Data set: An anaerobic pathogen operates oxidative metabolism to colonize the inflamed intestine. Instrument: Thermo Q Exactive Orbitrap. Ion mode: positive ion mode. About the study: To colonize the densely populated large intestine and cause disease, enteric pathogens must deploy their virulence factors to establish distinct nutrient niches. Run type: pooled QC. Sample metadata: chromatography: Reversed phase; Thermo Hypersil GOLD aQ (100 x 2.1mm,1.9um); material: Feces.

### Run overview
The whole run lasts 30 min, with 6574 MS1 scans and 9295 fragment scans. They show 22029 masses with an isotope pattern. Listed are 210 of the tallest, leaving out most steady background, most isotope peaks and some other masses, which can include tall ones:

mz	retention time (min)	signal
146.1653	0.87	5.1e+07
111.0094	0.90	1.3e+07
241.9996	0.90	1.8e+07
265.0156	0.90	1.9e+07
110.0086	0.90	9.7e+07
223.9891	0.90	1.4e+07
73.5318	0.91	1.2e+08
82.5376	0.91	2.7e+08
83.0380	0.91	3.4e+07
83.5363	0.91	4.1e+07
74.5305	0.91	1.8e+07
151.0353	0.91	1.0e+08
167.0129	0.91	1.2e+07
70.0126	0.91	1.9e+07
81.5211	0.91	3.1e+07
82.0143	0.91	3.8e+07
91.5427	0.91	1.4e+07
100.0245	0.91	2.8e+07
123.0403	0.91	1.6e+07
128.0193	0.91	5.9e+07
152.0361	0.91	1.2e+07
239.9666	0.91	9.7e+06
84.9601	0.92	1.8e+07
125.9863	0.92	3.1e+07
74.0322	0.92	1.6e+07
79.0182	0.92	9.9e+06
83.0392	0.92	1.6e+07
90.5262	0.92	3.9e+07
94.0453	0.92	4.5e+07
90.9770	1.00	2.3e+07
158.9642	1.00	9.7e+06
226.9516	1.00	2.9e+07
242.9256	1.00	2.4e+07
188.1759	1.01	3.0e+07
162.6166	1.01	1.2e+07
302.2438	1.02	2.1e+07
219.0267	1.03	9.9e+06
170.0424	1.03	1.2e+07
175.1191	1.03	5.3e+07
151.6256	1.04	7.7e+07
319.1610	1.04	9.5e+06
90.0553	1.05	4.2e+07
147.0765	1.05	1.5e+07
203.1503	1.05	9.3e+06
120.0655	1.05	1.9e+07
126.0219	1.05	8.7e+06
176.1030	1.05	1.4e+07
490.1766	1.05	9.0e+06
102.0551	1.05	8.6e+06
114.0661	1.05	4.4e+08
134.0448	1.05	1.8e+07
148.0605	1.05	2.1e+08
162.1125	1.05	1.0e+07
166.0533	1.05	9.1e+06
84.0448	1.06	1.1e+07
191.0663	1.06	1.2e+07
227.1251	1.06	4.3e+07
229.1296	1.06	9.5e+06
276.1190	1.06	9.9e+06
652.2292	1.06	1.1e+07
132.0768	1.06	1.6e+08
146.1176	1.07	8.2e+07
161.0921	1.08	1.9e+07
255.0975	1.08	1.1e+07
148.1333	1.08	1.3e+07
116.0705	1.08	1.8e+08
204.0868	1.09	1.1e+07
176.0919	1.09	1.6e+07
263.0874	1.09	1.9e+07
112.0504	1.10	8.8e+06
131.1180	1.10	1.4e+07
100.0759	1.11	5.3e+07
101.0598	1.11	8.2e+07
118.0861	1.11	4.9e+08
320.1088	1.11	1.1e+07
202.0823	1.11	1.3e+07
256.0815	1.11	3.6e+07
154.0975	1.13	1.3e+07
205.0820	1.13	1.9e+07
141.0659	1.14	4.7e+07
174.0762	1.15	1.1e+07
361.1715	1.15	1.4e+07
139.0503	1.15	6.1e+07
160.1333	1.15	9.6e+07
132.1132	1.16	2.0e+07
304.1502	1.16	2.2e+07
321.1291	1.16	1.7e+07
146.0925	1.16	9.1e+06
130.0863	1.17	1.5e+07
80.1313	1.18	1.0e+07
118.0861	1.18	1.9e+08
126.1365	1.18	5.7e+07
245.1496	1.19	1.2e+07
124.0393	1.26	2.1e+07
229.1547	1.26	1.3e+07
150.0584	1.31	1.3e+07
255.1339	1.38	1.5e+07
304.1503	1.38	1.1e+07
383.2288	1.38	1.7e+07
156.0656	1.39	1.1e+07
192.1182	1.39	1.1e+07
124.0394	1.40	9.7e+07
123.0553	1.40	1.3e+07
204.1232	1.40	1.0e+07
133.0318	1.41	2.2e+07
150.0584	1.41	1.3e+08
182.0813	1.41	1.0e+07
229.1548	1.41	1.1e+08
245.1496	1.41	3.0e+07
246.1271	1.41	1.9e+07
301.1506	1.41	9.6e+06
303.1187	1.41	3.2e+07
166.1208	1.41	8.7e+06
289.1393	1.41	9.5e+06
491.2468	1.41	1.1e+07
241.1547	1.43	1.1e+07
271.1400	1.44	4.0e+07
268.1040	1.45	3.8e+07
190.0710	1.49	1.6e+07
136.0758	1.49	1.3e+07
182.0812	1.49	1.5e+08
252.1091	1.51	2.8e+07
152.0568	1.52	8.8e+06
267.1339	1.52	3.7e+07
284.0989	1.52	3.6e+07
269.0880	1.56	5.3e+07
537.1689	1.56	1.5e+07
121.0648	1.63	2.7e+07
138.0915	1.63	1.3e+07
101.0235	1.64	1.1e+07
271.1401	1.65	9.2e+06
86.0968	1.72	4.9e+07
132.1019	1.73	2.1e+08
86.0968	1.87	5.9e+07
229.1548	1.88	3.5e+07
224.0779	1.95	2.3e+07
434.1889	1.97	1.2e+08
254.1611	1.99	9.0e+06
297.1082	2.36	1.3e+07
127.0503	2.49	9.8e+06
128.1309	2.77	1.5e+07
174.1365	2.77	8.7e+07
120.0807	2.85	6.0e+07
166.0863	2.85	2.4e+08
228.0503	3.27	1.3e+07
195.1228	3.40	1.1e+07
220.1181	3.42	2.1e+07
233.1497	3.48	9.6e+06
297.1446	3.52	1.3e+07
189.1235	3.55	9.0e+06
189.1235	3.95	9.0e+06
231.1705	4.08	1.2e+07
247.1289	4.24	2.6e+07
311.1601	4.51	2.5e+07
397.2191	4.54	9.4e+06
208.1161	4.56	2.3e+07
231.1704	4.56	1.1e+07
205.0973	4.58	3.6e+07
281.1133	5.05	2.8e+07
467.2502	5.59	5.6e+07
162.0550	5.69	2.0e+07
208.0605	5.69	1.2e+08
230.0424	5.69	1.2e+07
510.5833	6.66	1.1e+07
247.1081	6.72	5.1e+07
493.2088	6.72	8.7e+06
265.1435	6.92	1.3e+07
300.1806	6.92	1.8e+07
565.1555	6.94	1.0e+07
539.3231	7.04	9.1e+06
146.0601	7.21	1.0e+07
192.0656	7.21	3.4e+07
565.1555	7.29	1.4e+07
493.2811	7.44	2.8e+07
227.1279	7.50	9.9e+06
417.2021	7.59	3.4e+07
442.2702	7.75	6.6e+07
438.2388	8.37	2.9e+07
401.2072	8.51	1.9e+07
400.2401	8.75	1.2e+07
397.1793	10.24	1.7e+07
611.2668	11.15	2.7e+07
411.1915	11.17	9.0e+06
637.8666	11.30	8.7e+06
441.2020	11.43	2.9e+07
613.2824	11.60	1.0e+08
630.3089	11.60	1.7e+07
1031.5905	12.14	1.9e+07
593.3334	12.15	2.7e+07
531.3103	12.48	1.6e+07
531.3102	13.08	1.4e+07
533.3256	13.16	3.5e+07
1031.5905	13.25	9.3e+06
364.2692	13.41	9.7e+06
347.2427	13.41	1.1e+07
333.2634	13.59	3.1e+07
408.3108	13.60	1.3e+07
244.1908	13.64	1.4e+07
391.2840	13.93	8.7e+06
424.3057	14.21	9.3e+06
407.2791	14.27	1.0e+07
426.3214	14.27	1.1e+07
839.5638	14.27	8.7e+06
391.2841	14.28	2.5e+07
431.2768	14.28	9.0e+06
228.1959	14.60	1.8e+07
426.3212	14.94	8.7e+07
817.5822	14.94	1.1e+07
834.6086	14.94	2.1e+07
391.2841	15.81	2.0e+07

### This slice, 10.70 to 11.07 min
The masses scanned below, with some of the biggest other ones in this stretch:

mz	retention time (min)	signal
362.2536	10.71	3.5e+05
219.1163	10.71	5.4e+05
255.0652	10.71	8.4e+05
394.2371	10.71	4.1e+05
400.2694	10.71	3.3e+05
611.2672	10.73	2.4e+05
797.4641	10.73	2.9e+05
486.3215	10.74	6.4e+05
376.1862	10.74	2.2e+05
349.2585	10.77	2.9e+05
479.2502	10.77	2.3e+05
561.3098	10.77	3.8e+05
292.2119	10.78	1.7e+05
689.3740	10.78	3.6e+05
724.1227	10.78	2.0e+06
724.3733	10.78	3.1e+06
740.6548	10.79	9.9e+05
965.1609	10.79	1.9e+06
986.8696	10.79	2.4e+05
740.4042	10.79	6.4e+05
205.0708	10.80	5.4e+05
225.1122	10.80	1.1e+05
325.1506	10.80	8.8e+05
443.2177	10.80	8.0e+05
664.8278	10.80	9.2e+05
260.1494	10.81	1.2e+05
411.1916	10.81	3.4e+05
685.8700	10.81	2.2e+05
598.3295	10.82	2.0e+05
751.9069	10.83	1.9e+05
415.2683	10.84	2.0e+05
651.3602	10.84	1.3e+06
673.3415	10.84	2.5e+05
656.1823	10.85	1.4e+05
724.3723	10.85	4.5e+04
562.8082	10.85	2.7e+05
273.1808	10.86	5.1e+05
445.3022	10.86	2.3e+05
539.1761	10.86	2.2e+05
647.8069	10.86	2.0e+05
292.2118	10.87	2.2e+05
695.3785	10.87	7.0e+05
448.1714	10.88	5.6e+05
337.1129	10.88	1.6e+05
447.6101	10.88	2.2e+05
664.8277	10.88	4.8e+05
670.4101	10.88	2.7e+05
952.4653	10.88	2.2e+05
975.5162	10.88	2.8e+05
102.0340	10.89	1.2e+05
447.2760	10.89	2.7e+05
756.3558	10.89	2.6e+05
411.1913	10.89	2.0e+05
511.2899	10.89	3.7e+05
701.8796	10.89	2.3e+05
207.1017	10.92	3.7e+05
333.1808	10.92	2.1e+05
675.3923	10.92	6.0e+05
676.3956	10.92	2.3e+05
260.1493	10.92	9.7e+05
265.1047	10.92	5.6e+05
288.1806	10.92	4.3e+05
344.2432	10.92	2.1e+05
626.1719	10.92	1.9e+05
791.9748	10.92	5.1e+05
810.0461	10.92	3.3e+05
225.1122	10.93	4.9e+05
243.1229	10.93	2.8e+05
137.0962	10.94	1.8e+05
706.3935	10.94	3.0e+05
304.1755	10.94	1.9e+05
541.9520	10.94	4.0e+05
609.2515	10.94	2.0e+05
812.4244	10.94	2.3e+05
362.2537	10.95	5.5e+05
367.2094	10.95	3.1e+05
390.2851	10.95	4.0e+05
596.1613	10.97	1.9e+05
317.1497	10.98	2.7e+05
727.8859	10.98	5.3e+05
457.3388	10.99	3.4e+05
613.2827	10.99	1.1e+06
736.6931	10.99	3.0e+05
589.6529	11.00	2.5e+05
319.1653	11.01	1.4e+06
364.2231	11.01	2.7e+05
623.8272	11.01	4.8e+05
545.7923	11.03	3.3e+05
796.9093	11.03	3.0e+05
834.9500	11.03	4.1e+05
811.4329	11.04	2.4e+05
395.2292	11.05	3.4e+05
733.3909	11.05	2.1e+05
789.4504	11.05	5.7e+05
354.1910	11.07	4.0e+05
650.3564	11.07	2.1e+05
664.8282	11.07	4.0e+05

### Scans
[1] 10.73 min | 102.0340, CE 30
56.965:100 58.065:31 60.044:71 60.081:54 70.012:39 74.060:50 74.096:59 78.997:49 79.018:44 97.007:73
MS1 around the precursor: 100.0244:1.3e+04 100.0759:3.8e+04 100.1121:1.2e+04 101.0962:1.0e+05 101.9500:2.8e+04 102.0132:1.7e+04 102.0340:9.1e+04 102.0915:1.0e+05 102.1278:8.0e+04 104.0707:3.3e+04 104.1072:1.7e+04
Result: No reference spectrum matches. No confident formula. The spectrum may be mixed.

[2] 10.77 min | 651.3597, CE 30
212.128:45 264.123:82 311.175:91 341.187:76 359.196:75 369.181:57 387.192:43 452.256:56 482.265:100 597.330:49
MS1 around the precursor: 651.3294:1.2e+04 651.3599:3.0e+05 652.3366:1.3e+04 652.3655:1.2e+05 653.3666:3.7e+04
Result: Ion formula probably C32H51N4O10+. Estimated probability 0.64.
Peak formulas, by exact mass:
  212.128: C11H18NO3+
  264.123: C14H18NO4+
  311.175: C19H23N2O2+
  341.187: C20H25N2O3+
  359.196: C20H27N2O4+
  369.181: C21H25N2O4+
  387.192: C21H27N2O5+
  452.256: C28H36O5+•
  482.265: C29H38O6+•
  597.330: C32H45N4O7+ (3 H2O lost)

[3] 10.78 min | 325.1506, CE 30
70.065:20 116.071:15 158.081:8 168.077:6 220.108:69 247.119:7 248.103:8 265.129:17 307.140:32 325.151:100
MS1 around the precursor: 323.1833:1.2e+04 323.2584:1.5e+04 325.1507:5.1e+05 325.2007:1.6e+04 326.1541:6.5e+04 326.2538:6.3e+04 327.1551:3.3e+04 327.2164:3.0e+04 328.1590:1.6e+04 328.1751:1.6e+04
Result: C14H21N4O5+; most likely C14H20N4O5 as [M+H]+. No structure assigned. Estimated probability 0.97. Likely class: Carboxylic acids and derivatives.
Peak formulas, by exact mass:
  70.065: C4H8N+
  116.071: C5H10NO2+
  158.081: C7H12NO3+
  168.077: C7H10N3O2+
  220.108: C11H14N3O2+
  247.119: C12H15N4O2+ (C2H6O3 lost)
  248.103: C12H14N3O3+ (C2H7NO2 lost)
  265.129: C12H17N4O3+ (C2H4O2 lost)
  307.140: C14H19N4O4+ (H2O lost)
  325.151: C14H21N4O5+ (precursor)

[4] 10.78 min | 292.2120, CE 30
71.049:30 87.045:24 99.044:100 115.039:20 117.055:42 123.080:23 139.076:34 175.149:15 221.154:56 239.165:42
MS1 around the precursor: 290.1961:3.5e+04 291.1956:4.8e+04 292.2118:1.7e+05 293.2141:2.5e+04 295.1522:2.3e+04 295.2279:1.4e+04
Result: The ion is C14H30NO5+. Estimated probability 1.00.
Peak formulas, by exact mass:
  71.049: C4H7O+
  87.045: C4H7O2+
  99.044: C5H7O2+
  115.039: C5H7O3+
  117.055: C5H9O3+
  123.080: C8H11O+
  139.076: C8H11O2+
  175.149: C13H19+
  221.154: C14H21O2+
  239.165: C14H23O3+ (2 H2O + NH3 lost)

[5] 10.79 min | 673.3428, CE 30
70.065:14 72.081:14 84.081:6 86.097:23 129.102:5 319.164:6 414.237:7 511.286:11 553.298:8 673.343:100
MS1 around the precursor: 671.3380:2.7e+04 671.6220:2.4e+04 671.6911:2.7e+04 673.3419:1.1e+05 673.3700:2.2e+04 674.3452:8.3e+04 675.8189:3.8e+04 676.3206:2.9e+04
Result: Ion formula probably C32H50N4NaO10+. Estimated probability 0.71.
Peak formulas, by exact mass:
  70.065: C4H8N+
  72.081: C4H10N+
  84.081: C5H10N+
  86.097: C5H12N+
  129.102: C6H13N2O+
  414.237: C21H33N3NaO4+
  511.286: C23H42N3NaO8+•
  553.298: C27H46NaO10+
  673.343: C32H50N4NaO10+ (precursor)

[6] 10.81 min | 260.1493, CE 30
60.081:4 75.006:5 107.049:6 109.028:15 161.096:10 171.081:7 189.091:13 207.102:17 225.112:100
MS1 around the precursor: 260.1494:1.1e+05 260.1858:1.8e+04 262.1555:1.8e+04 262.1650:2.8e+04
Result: The ion is C12H22NO5+. Estimated probability 1.00.
Peak formulas, by exact mass:
  107.049: C7H7O+
  109.028: C6H5O2+
  161.096: C11H13O+
  171.081: C12H11O+
  189.091: C12H13O2+
  207.102: C12H15O3+ (2 H2O + NH3 lost)
  225.112: C12H17O4+ (H2O + NH3 lost)

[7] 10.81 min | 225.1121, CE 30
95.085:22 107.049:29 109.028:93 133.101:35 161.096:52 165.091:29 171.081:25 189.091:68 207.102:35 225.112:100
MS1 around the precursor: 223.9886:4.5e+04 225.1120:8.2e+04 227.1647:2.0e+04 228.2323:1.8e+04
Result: Appears at about the same time as scan 6, whose fragments include this mass, so it may be a piece formed before the scan. From this scan alone: The ion is C12H17O4+. Estimated probability 1.00.
Peak formulas, by exact mass:
  95.085: C7H11+
  107.049: C7H7O+
  109.028: C6H5O2+
  133.101: C10H13+ (C2H4O4 lost)
  161.096: C11H13O+ (CH2O2 + H2O lost)
  165.091: C10H13O2+ (C2H4O2 lost)
  171.081: C12H11O+ (3 H2O lost)
  189.091: C12H13O2+ (2 H2O lost)
  207.102: C12H15O3+ (H2O lost)
  225.112: C12H17O4+ (precursor)

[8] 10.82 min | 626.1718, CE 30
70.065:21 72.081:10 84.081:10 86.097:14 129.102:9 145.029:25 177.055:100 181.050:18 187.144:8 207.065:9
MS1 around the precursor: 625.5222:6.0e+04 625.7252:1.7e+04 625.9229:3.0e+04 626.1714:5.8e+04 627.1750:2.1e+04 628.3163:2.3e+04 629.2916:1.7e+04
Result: The ion is C27H32NO16+. Estimated probability 0.99.
Peak formulas, by exact mass:
  145.029: C9H5O2+
  177.055: C10H9O3+
  181.050: C9H9O4+
  207.065: C11H11O4+

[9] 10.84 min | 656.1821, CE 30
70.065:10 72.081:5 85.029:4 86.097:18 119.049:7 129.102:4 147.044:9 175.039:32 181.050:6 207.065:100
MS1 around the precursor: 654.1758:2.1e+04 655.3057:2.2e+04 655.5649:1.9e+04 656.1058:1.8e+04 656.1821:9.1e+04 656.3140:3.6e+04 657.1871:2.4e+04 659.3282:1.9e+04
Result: Ion formula probably C28H34NO17+. Estimated probability 0.80.
Peak formulas, by exact mass:
  119.049: C8H7O+
  147.044: C9H7O2+
  175.039: C10H7O3+
  181.050: C9H9O4+
  207.065: C11H11O4+

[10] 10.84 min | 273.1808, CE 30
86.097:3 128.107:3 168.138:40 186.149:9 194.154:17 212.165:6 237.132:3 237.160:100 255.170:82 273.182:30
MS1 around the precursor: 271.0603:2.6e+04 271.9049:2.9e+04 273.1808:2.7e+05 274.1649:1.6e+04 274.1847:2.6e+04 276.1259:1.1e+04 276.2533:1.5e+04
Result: The ion is C13H25N2O4+. Estimated probability 0.95. Likely class: Fatty Acyls. A better scan would help confirm this.
Peak formulas, by exact mass:
  168.138: C10H18NO+
  186.149: C10H20NO2+ (C3H5NO2 lost)
  194.154: C12H20NO+ (CH5NO3 lost)
  212.165: C12H22NO2+ (CH3NO2 lost)
  237.160: C13H21N2O2+ (2 H2O lost)
  255.170: C13H23N2O3+ (H2O lost)
  273.182: C13H25N2O4+ (precursor)

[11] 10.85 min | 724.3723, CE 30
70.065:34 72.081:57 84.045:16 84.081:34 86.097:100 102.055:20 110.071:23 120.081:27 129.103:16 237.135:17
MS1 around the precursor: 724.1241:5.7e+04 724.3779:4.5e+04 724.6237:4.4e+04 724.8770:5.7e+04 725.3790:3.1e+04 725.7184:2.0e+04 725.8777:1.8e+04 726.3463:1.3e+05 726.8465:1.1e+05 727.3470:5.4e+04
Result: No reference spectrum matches. No confident formula. By mass alone: 129.103 C6H13N2O+, 120.081 C8H10N+, 110.071 C5H8N3+, 102.055 C4H8NO2+, 86.097 C5H12N+, 84.045 C4H6NO+, 72.081 C4H10N+, 70.065 C4H8N+. Possible markers: 120.081 (phenylalanine immonium), 110.071 (histidine immonium), 86.097 (leucine or isoleucine immonium). The spectrum may be mixed.

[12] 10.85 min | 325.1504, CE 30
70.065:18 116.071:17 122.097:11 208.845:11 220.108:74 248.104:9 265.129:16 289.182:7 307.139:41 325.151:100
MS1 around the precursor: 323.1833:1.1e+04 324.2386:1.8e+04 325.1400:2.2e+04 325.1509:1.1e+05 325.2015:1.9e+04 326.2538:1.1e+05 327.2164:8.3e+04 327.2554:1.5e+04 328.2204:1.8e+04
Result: C14H21N4O5+; most likely C14H20N4O5 as [M+H]+. No structure assigned. Estimated probability 0.85. Likely class: Carboxylic acids and derivatives.
Peak formulas, by exact mass:
  70.065: C4H8N+
  116.071: C5H10NO2+
  122.097: C8H12N+
  220.108: C11H14N3O2+
  248.104: C12H14N3O3+ (C2H7NO2 lost)
  265.129: C12H17N4O3+ (C2H4O2 lost)
  325.151: C14H21N4O5+ (precursor)

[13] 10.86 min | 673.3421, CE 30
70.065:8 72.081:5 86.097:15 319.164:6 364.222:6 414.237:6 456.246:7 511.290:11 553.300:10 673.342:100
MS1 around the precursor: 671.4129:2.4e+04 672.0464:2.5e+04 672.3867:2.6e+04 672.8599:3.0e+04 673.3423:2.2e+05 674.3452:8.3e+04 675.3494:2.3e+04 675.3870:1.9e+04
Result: Ion formula probably C32H50N4NaO10+. Estimated probability 0.71.
Peak formulas, by exact mass:
  70.065: C4H8N+
  72.081: C4H10N+
  86.097: C5H12N+
  364.222: C17H31N3NaO4+
  414.237: C21H33N3NaO4+
  456.246: C23H35N3NaO5+
  673.342: C32H50N4NaO10+ (precursor)

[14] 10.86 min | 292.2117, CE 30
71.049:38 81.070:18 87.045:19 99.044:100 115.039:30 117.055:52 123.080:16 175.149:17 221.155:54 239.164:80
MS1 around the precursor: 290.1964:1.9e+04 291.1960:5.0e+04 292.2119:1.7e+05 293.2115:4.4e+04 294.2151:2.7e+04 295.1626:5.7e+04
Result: Tentatively the lipid FA 14:1;O3 (C14H26O5, [M+NH4]+). Estimated probability 0.68.
Peak formulas, by exact mass:
  71.049: C4H7O+
  81.070: C6H9+
  87.045: C4H7O2+
  99.044: C5H7O2+
  115.039: C5H7O3+
  117.055: C5H9O3+
  123.080: C8H11O+
  175.149: C13H19+
  221.155: C14H21O2+
  239.164: C14H23O3+ (2 H2O + NH3 lost)

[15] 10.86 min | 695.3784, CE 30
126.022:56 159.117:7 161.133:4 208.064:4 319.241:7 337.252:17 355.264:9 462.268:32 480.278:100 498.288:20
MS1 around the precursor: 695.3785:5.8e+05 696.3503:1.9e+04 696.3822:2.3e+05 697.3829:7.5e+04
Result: C32H59N2O12S+; most likely C32H55NO12S as [M+NH4]+. No structure assigned.

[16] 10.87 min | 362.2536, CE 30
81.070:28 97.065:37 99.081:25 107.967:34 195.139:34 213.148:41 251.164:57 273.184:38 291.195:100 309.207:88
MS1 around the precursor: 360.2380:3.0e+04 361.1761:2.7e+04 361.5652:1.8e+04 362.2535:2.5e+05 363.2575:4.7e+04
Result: The ion is C18H36NO6+. Estimated probability 1.00.
Peak formulas, by exact mass:
  81.070: C6H9+
  97.065: C6H9O+
  99.081: C6H11O+
  195.139: C12H19O2+
  213.148: C12H21O3+
  251.164: C15H23O3+
  291.195: C18H27O3+
  309.207: C18H29O4+ (2 H2O + NH3 lost)

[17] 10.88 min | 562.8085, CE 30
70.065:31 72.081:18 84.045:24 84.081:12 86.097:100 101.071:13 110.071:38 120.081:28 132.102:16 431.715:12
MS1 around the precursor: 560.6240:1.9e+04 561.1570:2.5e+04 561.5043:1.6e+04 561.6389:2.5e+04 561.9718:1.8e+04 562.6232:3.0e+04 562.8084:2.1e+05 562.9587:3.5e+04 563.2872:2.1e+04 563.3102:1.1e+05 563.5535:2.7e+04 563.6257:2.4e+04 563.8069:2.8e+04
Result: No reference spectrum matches. No confident formula. By mass alone: 132.102 C6H14NO2+, 120.081 C8H10N+, 110.071 C5H8N3+, 101.071 C4H9N2O+, 86.097 C5H12N+, 84.045 C4H6NO+, 72.081 C4H10N+, 70.065 C4H8N+. Possible markers: 120.081 (phenylalanine immonium), 110.071 (histidine immonium), 86.097 (leucine or isoleucine immonium).

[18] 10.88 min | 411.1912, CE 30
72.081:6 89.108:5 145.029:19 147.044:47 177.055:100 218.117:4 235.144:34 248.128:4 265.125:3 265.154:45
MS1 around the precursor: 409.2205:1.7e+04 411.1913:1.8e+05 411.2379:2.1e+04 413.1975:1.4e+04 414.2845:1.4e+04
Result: Likely COc1cc(C=CC(=O)NCCCCNC(=O)C=Cc2ccc(O)cc2)ccc1O (C23H26N2O5, [M+H]+). Estimated probability 0.72. Likely class: Cinnamic acids and derivatives.
Possible structures for C23H26N2O5 [M+H]+ (probability):
  COc1cc(C=CC(=O)NCCCCNC(=O)C=Cc2ccc(O)cc2)ccc1O 0.72
  Coumaroyl feruloylputrescine, COc1cc(C=CC(=O)N(CCCCN)C(=O)C=Cc2ccc(O)cc2)ccc1O 0.04
  other 0.24
Peak formulas, by exact mass:
  72.081: C4H10N+
  89.108: C4H13N2+
  145.029: C9H5O2+
  147.044: C9H7O2+ coumaroyl acylium
  177.055: C10H9O3+ feruloyl acylium
  235.144: C13H19N2O2+ from *NCCCCNC(=O)C=Cc1ccc(O)cc1
  248.128: C14H18NO3+ from *CCCCNC(=O)C=Cc1ccc(O)c(OC)c1
  265.154: C14H21N2O3+

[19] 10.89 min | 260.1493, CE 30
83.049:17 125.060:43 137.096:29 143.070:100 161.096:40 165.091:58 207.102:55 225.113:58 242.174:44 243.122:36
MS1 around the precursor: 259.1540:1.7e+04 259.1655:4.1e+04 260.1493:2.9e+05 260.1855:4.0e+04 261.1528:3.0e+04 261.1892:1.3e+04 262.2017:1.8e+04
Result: The ion is C12H22NO5+. Estimated probability 1.00.
Peak formulas, by exact mass:
  83.049: C5H7O+
  125.060: C7H9O2+
  137.096: C9H13O+
  143.070: C7H11O3+
  161.096: C11H13O+
  165.091: C10H13O2+
  207.102: C12H15O3+ (2 H2O + NH3 lost)
  225.113: C12H17O4+ (H2O + NH3 lost)
  243.122: C12H19O5+ (NH3 lost)

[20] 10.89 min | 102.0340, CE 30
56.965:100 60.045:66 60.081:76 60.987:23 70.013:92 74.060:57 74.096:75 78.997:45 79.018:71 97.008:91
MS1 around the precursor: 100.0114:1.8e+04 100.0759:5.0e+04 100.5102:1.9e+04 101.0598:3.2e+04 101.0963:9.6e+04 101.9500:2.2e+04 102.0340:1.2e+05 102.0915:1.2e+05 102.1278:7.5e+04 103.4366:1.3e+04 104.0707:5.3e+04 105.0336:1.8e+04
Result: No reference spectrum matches. No confident formula. The spectrum may be mixed.

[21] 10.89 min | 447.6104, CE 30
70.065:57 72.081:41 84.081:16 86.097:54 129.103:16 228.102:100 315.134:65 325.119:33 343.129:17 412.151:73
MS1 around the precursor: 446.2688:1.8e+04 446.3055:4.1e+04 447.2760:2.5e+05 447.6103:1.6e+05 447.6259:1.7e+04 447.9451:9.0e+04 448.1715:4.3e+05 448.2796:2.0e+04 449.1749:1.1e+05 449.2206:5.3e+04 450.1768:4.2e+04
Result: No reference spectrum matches. No confident formula. By mass alone: 129.103 C6H13N2O+, 86.097 C5H12N+, 84.081 C5H10N+, 72.081 C4H10N+, 70.065 C4H8N+. Possible markers: 86.097 (leucine or isoleucine immonium), 84.081 (lysine or pipecolate immonium), 70.065 (proline immonium). The spectrum may be mixed.

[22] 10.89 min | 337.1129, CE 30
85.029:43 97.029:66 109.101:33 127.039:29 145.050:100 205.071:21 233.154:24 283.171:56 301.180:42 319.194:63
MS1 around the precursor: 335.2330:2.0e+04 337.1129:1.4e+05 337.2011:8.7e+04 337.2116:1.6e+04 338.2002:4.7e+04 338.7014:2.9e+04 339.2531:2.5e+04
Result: Ion formula probably C13H21O10+. Estimated probability 0.84.
Peak formulas, by exact mass:
  85.029: C4H5O2+
  97.029: C5H5O2+
  109.101: C8H13+
  127.039: C6H7O3+
  145.050: C6H9O4+
  205.071: C8H13O6+

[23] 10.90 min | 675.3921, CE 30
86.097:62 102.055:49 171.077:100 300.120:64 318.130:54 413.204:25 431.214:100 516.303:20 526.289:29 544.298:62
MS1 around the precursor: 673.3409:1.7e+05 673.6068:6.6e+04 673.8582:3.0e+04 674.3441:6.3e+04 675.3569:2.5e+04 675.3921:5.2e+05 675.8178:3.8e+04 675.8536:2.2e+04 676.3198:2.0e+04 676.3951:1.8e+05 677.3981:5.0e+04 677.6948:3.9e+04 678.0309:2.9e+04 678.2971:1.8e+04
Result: C30H55N6O11+; most likely C30H54N6O11 as [M+H]+. No structure assigned. Estimated probability 0.88. Likely class: Carboxylic acids and derivatives.
Peak formulas, by exact mass:
  86.097: C5H12N+
  102.055: C4H8NO2+
  171.077: C7H11N2O3+
  300.120: C12H18N3O6+
  318.130: C12H20N3O7+
  413.204: C18H29N4O7+
  431.214: C18H31N4O8+
  516.303: C23H42N5O8+
  526.289: C24H40N5O8+
  544.298: C24H42N5O9+

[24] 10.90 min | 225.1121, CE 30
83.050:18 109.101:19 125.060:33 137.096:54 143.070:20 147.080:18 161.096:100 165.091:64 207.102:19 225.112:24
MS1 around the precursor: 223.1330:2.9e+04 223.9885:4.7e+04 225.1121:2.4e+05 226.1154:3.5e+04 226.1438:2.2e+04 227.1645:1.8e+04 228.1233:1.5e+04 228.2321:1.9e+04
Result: The ion is C12H17O4+. Estimated probability 1.00.
Peak formulas, by exact mass:
  83.050: C5H7O+
  109.101: C8H13+
  125.060: C7H9O2+
  137.096: C9H13O+ (C3H4O3 lost)
  143.070: C7H11O3+ (C5H6O lost)
  147.080: C10H11O+ (C2H6O3 lost)
  161.096: C11H13O+ (CH2O2 + H2O lost)
  165.091: C10H13O2+ (C2H4O2 lost)
  207.102: C12H15O3+ (H2O lost)
  225.112: C12H17O4+ (precursor)

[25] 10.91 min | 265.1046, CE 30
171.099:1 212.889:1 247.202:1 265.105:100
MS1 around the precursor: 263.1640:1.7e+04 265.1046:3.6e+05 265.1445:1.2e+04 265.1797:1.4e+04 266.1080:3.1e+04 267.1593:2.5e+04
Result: Appears at about the same time as scan 19, and the two masses fit one molecule, C12H18O5, as [M+NH4]+ there and [M+Na]+ here. So this ion is probably C12H18NaO5+.

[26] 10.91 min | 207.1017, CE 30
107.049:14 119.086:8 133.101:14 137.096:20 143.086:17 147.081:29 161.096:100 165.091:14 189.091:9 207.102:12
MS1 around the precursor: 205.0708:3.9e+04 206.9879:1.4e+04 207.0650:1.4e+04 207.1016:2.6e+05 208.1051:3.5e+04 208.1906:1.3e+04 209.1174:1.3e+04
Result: Comes out with scan 19, and together they fit one molecule, C12H18O5, as [M+NH4]+ there and [M+H-2H2O]+ here. That would make the ion C12H15O3+.
Peak formulas, by exact mass:
  107.049: C7H7O+
  119.086: C9H11+ (C3H4O3 lost)
  133.101: C10H13+ (C2H2O3 lost)
  137.096: C9H13O+ (C3H2O2 lost)
  143.086: C11H11+ (CH2O2 + H2O lost)
  147.081: C10H11O+ (C2H4O2 lost)
  161.096: C11H13O+ (CH2O2 lost)
  165.091: C10H13O2+ (C2H2O lost)
  189.091: C12H13O2+ (H2O lost)
  207.102: C12H15O3+ (precursor)

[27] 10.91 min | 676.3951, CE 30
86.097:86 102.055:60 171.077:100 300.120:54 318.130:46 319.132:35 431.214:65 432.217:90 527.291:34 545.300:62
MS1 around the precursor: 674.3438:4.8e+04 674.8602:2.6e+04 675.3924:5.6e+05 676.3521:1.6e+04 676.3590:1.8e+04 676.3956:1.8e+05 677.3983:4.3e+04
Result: C30H55N6O11+; most likely C30H54N6O11 as [M+H]+. No structure assigned. Estimated probability 0.83. Likely class: Carboxylic acids and derivatives. The selected precursor is its M+1 isotope peak.

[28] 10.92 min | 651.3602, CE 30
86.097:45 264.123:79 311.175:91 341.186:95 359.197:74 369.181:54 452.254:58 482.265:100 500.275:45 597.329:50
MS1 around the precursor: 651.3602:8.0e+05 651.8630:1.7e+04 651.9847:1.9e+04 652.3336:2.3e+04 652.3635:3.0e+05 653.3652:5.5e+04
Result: Ion formula probably C32H51N4O10+. Estimated probability 0.64.
Peak formulas, by exact mass:
  86.097: C5H12N+
  264.123: C14H18NO4+
  311.175: C19H23N2O2+
  341.186: C20H25N2O3+
  359.197: C20H27N2O4+
  369.181: C21H25N2O4+
  500.275: C27H38N3O6+
  597.329: C32H45N4O7+ (3 H2O lost)

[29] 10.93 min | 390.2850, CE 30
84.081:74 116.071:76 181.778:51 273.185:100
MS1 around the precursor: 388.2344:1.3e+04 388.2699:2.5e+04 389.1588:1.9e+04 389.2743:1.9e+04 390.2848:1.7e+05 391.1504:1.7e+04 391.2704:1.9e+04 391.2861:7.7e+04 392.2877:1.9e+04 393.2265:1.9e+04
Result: Ion formula probably C20H40NO6+. Estimated probability 0.88.
Peak formulas, by exact mass:
  84.081: C5H10N+
  116.071: C5H10NO2+
  273.185: C18H25O2+

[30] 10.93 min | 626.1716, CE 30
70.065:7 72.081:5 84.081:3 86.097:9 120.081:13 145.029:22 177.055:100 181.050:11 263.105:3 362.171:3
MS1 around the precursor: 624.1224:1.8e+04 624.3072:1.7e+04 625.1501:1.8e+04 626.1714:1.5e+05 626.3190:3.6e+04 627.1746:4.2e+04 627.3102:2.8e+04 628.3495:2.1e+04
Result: C27H32NO16+; most likely C27H28O16 as [M+NH4]+. No structure assigned. Estimated probability 0.75.
Peak formulas, by exact mass:
  145.029: C9H5O2+
  177.055: C10H9O3+
  181.050: C9H9O4+

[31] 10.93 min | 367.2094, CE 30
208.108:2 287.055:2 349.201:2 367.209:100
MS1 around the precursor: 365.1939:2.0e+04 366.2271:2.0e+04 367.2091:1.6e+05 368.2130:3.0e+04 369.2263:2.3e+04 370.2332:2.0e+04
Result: The ion is C18H32NaO6+. Another ion of the same compound would help confirm this.

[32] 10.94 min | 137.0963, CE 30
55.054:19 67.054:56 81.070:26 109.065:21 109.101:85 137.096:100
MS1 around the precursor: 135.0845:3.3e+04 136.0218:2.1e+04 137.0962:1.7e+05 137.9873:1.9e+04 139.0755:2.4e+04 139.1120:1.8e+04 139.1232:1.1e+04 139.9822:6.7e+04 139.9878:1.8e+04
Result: Comes out with scan 19, whose fragments include this mass, so it may be a piece broken off in the ion source. From this scan alone: C9H13O+; most likely C9H12O as [M+H]+. No structure assigned. Estimated probability 0.72.
Possible structures for C9H12O [M+H]+ (probability):
  2,2,5,5-tetramethylcyclopent-3-yn-1-one, CC1(C)C#CC(C)(C)C1=O 0.07
  4,7-dimethylbicyclo[3.2.0]hept-3-en-6-one, CC1=CCC2C(C)C(=O)C12 0.07
  6,6-dimethylcyclohexa-1,3-diene-1-carbaldehyde, CC1(C)CC=CC=C1C=O 0.06
  cyclonona-2,8-dien-1-one, O=C1C=CCCCCC=C1 0.06
  other 0.74
Peak formulas, by exact mass:
  55.054: C4H7+ (C5H6O lost)
  67.054: C5H7+ (C4H6O lost)
  81.070: C6H9+ (C3H4O lost)
  109.065: C7H9O+ (C2H4 lost)
  109.101: C8H13+ (CO lost)
  137.096: C9H13O+ (precursor)

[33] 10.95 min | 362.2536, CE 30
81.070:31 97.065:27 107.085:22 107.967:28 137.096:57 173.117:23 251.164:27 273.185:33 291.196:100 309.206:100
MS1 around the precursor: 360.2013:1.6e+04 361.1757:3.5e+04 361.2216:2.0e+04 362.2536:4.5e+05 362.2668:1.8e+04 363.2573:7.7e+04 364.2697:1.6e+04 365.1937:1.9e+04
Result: C18H36NO6+; most likely C18H32O6 as [M+NH4]+. No structure assigned. Estimated probability 0.94.
Possible structures for C18H32O6 [M+NH4]+ (probability):
  delta14-10-PhytoF, CCC(O)C=CC1OC(C(O)CCCCCCCC(=O)O)CC1O 0.13
  delta14-9-PhytoF, CCC(O)C=CC(O)C1CC(O)C(CCCCCCCC(=O)O)O1 0.09
  delta10-13-PhytoF, CCC1OC(C(O)C=CC(O)CCCCCCCC(=O)O)CC1O 0.04
  FA 18:2+4O, CCC(O)C1CC(O)C(C=CC(O)CCCCCCCC(=O)O)O1 0.04
  other 0.70
Peak formulas, by exact mass:
  81.070: C6H9+
  97.065: C6H9O+
  107.085: C8H11+
  137.096: C9H13O+
  173.117: C9H17O3+
  251.164: C15H23O3+
  273.185: C18H25O2+
  291.196: C18H27O3+
  309.206: C18H29O4+ (2 H2O + NH3 lost)

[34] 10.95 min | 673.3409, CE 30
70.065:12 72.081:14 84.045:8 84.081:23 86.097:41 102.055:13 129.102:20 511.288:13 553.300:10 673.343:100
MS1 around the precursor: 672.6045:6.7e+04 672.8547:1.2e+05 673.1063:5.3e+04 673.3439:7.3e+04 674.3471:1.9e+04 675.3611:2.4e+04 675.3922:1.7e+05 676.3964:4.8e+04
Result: Ion formula probably C32H50N4NaO10+. A better scan would help confirm this. Estimated probability 0.69. The spectrum may be mixed.
Peak formulas, by exact mass:
  70.065: C4H8N+
  72.081: C4H10N+
  84.045: C4H6NO+
  84.081: C5H10N+
  86.097: C5H12N+
  102.055: C4H8NO2+
  129.102: C6H13N2O+
  673.343: C32H50N4NaO10+ (precursor)

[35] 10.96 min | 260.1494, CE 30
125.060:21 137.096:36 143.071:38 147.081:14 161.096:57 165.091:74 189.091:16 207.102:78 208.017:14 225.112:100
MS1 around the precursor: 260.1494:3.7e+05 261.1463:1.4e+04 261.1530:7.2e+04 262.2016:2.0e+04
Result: The ion is C12H22NO5+. Estimated probability 1.00.
Peak formulas, by exact mass:
  125.060: C7H9O2+
  137.096: C9H13O+
  143.071: C7H11O3+
  147.081: C10H11O+
  161.096: C11H13O+
  165.091: C10H13O2+
  189.091: C12H13O2+
  207.102: C12H15O3+ (2 H2O + NH3 lost)
  225.112: C12H17O4+ (H2O + NH3 lost)

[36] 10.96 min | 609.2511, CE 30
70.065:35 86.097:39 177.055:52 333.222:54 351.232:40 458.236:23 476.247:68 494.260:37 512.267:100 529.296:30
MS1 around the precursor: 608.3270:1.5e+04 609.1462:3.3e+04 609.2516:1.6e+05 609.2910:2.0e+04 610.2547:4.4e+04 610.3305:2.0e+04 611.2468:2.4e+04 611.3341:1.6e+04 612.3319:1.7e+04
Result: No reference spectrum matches. No confident formula. Precursor loses SO3 to 529.296. By mass alone: 70.065 C4H8N+. Possible markers: 70.065 (proline immonium).

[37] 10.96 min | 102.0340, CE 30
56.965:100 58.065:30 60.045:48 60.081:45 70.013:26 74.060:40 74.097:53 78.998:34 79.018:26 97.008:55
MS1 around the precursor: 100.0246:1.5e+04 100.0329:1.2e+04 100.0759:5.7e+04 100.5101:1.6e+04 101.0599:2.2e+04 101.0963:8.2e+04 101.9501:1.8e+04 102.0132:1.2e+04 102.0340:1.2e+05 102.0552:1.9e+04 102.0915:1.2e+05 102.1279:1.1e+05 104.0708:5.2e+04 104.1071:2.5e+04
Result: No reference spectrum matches. No confident formula. The spectrum may be mixed.

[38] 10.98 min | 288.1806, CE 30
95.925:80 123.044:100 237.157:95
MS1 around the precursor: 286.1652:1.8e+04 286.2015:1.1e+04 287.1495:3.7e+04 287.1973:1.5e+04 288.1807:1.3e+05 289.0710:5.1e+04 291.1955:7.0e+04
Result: Ion formula probably C14H26NO5+. Estimated probability 0.61.
Peak formulas, by exact mass:
  123.044: C7H7O2+

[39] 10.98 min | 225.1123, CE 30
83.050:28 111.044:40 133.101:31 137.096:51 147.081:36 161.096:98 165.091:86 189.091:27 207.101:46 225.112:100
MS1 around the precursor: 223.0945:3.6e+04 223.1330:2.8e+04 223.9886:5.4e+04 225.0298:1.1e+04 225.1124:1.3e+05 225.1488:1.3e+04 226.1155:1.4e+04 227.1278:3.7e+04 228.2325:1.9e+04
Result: The ion is C12H17O4+. Estimated probability 1.00.
Peak formulas, by exact mass:
  83.050: C5H7O+
  111.044: C6H7O2+
  133.101: C10H13+ (C2H4O4 lost)
  137.096: C9H13O+ (C3H4O3 lost)
  147.081: C10H11O+ (C2H6O3 lost)
  161.096: C11H13O+ (CH2O2 + H2O lost)
  165.091: C10H13O2+ (C2H4O2 lost)
  189.091: C12H13O2+ (2 H2O lost)
  207.101: C12H15O3+ (H2O lost)
  225.112: C12H17O4+ (precursor)

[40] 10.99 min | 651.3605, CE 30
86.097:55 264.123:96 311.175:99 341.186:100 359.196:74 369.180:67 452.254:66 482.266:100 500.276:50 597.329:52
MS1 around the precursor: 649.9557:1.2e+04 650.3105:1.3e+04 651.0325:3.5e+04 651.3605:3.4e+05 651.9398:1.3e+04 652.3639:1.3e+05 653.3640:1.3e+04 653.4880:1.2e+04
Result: Ion formula probably C32H51N4O10+. Estimated probability 0.64.
Peak formulas, by exact mass:
  86.097: C5H12N+
  264.123: C14H18NO4+
  311.175: C19H23N2O2+
  341.186: C20H25N2O3+
  369.180: C21H25N2O4+
  482.266: C29H38O6+•
  500.276: C27H38N3O6+
  597.329: C32H45N4O7+ (3 H2O lost)

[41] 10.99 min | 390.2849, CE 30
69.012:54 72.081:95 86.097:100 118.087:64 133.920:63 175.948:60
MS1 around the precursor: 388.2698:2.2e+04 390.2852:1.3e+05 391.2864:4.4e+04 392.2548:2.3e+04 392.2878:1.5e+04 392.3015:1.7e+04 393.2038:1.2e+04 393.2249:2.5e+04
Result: Ion formula probably C20H40NO6+. Estimated probability 0.51.
Peak formulas, by exact mass:
  72.081: C4H10N+
  86.097: C5H12N+
  118.087: C5H12NO2+

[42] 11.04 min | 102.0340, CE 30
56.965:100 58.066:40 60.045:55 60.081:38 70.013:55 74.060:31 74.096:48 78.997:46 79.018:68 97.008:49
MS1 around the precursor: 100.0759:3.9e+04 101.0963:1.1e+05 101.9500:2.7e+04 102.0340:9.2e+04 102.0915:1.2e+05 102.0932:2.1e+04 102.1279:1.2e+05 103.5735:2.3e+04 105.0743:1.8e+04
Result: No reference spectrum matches. No confident formula. The spectrum may be mixed.

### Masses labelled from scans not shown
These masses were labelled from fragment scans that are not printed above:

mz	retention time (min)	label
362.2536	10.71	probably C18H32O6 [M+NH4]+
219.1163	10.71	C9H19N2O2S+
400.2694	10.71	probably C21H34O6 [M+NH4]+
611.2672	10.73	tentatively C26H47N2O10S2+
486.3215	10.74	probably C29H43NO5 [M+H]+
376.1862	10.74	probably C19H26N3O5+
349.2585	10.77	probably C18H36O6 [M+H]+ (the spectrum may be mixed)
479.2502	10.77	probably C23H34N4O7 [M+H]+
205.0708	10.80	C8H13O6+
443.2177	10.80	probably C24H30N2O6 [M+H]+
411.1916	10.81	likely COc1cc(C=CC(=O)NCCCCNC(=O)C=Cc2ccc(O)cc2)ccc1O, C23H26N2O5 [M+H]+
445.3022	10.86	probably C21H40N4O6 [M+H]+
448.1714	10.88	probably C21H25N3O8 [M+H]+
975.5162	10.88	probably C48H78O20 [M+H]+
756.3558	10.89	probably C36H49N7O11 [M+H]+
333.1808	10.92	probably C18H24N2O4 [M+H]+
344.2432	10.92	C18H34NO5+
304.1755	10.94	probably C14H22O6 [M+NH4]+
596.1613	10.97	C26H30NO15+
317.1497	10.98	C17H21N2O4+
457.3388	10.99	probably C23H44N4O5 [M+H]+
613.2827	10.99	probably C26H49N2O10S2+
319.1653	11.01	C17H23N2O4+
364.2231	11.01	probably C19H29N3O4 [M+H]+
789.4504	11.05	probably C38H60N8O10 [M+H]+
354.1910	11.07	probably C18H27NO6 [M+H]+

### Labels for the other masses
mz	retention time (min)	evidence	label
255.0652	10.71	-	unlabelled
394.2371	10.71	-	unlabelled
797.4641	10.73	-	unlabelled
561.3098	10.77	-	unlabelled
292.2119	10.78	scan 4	C14H30NO5+
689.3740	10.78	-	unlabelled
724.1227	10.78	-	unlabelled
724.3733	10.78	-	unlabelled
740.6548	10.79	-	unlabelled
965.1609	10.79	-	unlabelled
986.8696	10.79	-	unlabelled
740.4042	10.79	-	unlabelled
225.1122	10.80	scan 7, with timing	C12H17O4+, probably an in-source fragment of the molecule that gives 260.1494 (C12H22NO5+)
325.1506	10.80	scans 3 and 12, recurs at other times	probably C14H20N4O5 [M+H]+ (perhaps background, or a peak's tail)
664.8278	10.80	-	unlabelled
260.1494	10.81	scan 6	C12H22NO5+
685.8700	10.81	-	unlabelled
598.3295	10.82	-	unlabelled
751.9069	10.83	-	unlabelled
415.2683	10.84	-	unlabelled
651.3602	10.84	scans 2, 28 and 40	tentatively C32H51N4O10+
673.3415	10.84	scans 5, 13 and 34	tentatively C32H50N4NaO10+
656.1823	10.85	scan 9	tentatively C28H34NO17+
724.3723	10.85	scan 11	unlabelled
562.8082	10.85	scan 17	unlabelled
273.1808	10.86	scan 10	probably C13H25N2O4+
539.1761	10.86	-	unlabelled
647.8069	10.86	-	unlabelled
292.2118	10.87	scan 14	tentatively FA 14:1;O3, C14H26O5 [M+NH4]+
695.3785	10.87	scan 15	probably C32H55NO12S [M+NH4]+
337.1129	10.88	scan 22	tentatively C13H21O10+
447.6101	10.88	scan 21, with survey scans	probably an isotope peak of 447.2760
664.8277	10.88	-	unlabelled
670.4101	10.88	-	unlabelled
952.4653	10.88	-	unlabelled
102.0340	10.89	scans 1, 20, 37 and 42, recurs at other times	unlabelled (perhaps background, or a peak's tail)
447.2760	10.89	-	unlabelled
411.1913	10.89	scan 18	likely COc1cc(C=CC(=O)NCCCCNC(=O)C=Cc2ccc(O)cc2)ccc1O, C23H26N2O5 [M+H]+
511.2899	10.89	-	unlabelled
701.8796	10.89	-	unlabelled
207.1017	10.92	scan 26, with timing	probably [M+H-2H2O]+ of the molecule that gives 260.1493 (C12H18O5)
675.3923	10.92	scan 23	probably C30H54N6O11 [M+H]+
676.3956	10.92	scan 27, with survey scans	probably an isotope peak of 675.3923
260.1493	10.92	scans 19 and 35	C12H22NO5+, which with 243.1229, 265.1047, 207.1017 and 137.0962 fits [M+NH4]+ of C12H18O5
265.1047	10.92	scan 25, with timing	probably [M+Na]+ of the molecule that gives 260.1493 (C12H18O5)
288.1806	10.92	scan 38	tentatively C14H26NO5+
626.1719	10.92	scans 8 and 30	probably C27H28O16 [M+NH4]+
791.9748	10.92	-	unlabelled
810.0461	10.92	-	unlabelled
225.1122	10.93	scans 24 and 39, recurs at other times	C12H17O4+ (perhaps background, or a peak's tail)
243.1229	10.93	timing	probably [M+H]+ of the molecule that gives 260.1493 (C12H18O5)
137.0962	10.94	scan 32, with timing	C9H13O+, probably an in-source fragment of the molecule that gives 260.1493 (C12H18O5)
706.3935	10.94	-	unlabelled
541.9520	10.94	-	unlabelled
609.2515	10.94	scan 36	unlabelled
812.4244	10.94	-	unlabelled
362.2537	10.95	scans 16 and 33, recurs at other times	probably C18H32O6 [M+NH4]+ (perhaps background, or a peak's tail)
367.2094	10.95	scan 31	probably C18H32NaO6+
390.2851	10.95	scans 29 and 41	tentatively C20H40NO6+
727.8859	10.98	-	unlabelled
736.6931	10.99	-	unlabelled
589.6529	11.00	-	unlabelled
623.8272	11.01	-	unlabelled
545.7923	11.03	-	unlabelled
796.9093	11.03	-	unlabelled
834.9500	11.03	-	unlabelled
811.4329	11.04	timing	probably [M+Na]+ of the molecule that gives 789.4504 (C38H60N8O10)
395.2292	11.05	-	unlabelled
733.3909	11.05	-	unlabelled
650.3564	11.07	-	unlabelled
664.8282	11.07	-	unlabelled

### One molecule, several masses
- At 10.92 min, 5 masses probably come from one molecule, C12H18O5: 260.1493 [M+NH4]+, 243.1229 [M+H]+, 265.1047 [M+Na]+, 207.1017 [M+H-2H2O]+ and 137.0962 fragment.
- At 11.05 min, 2 masses probably come from one molecule, C38H60N8O10: 789.4504 [M+H]+ and 811.4329 [M+Na]+.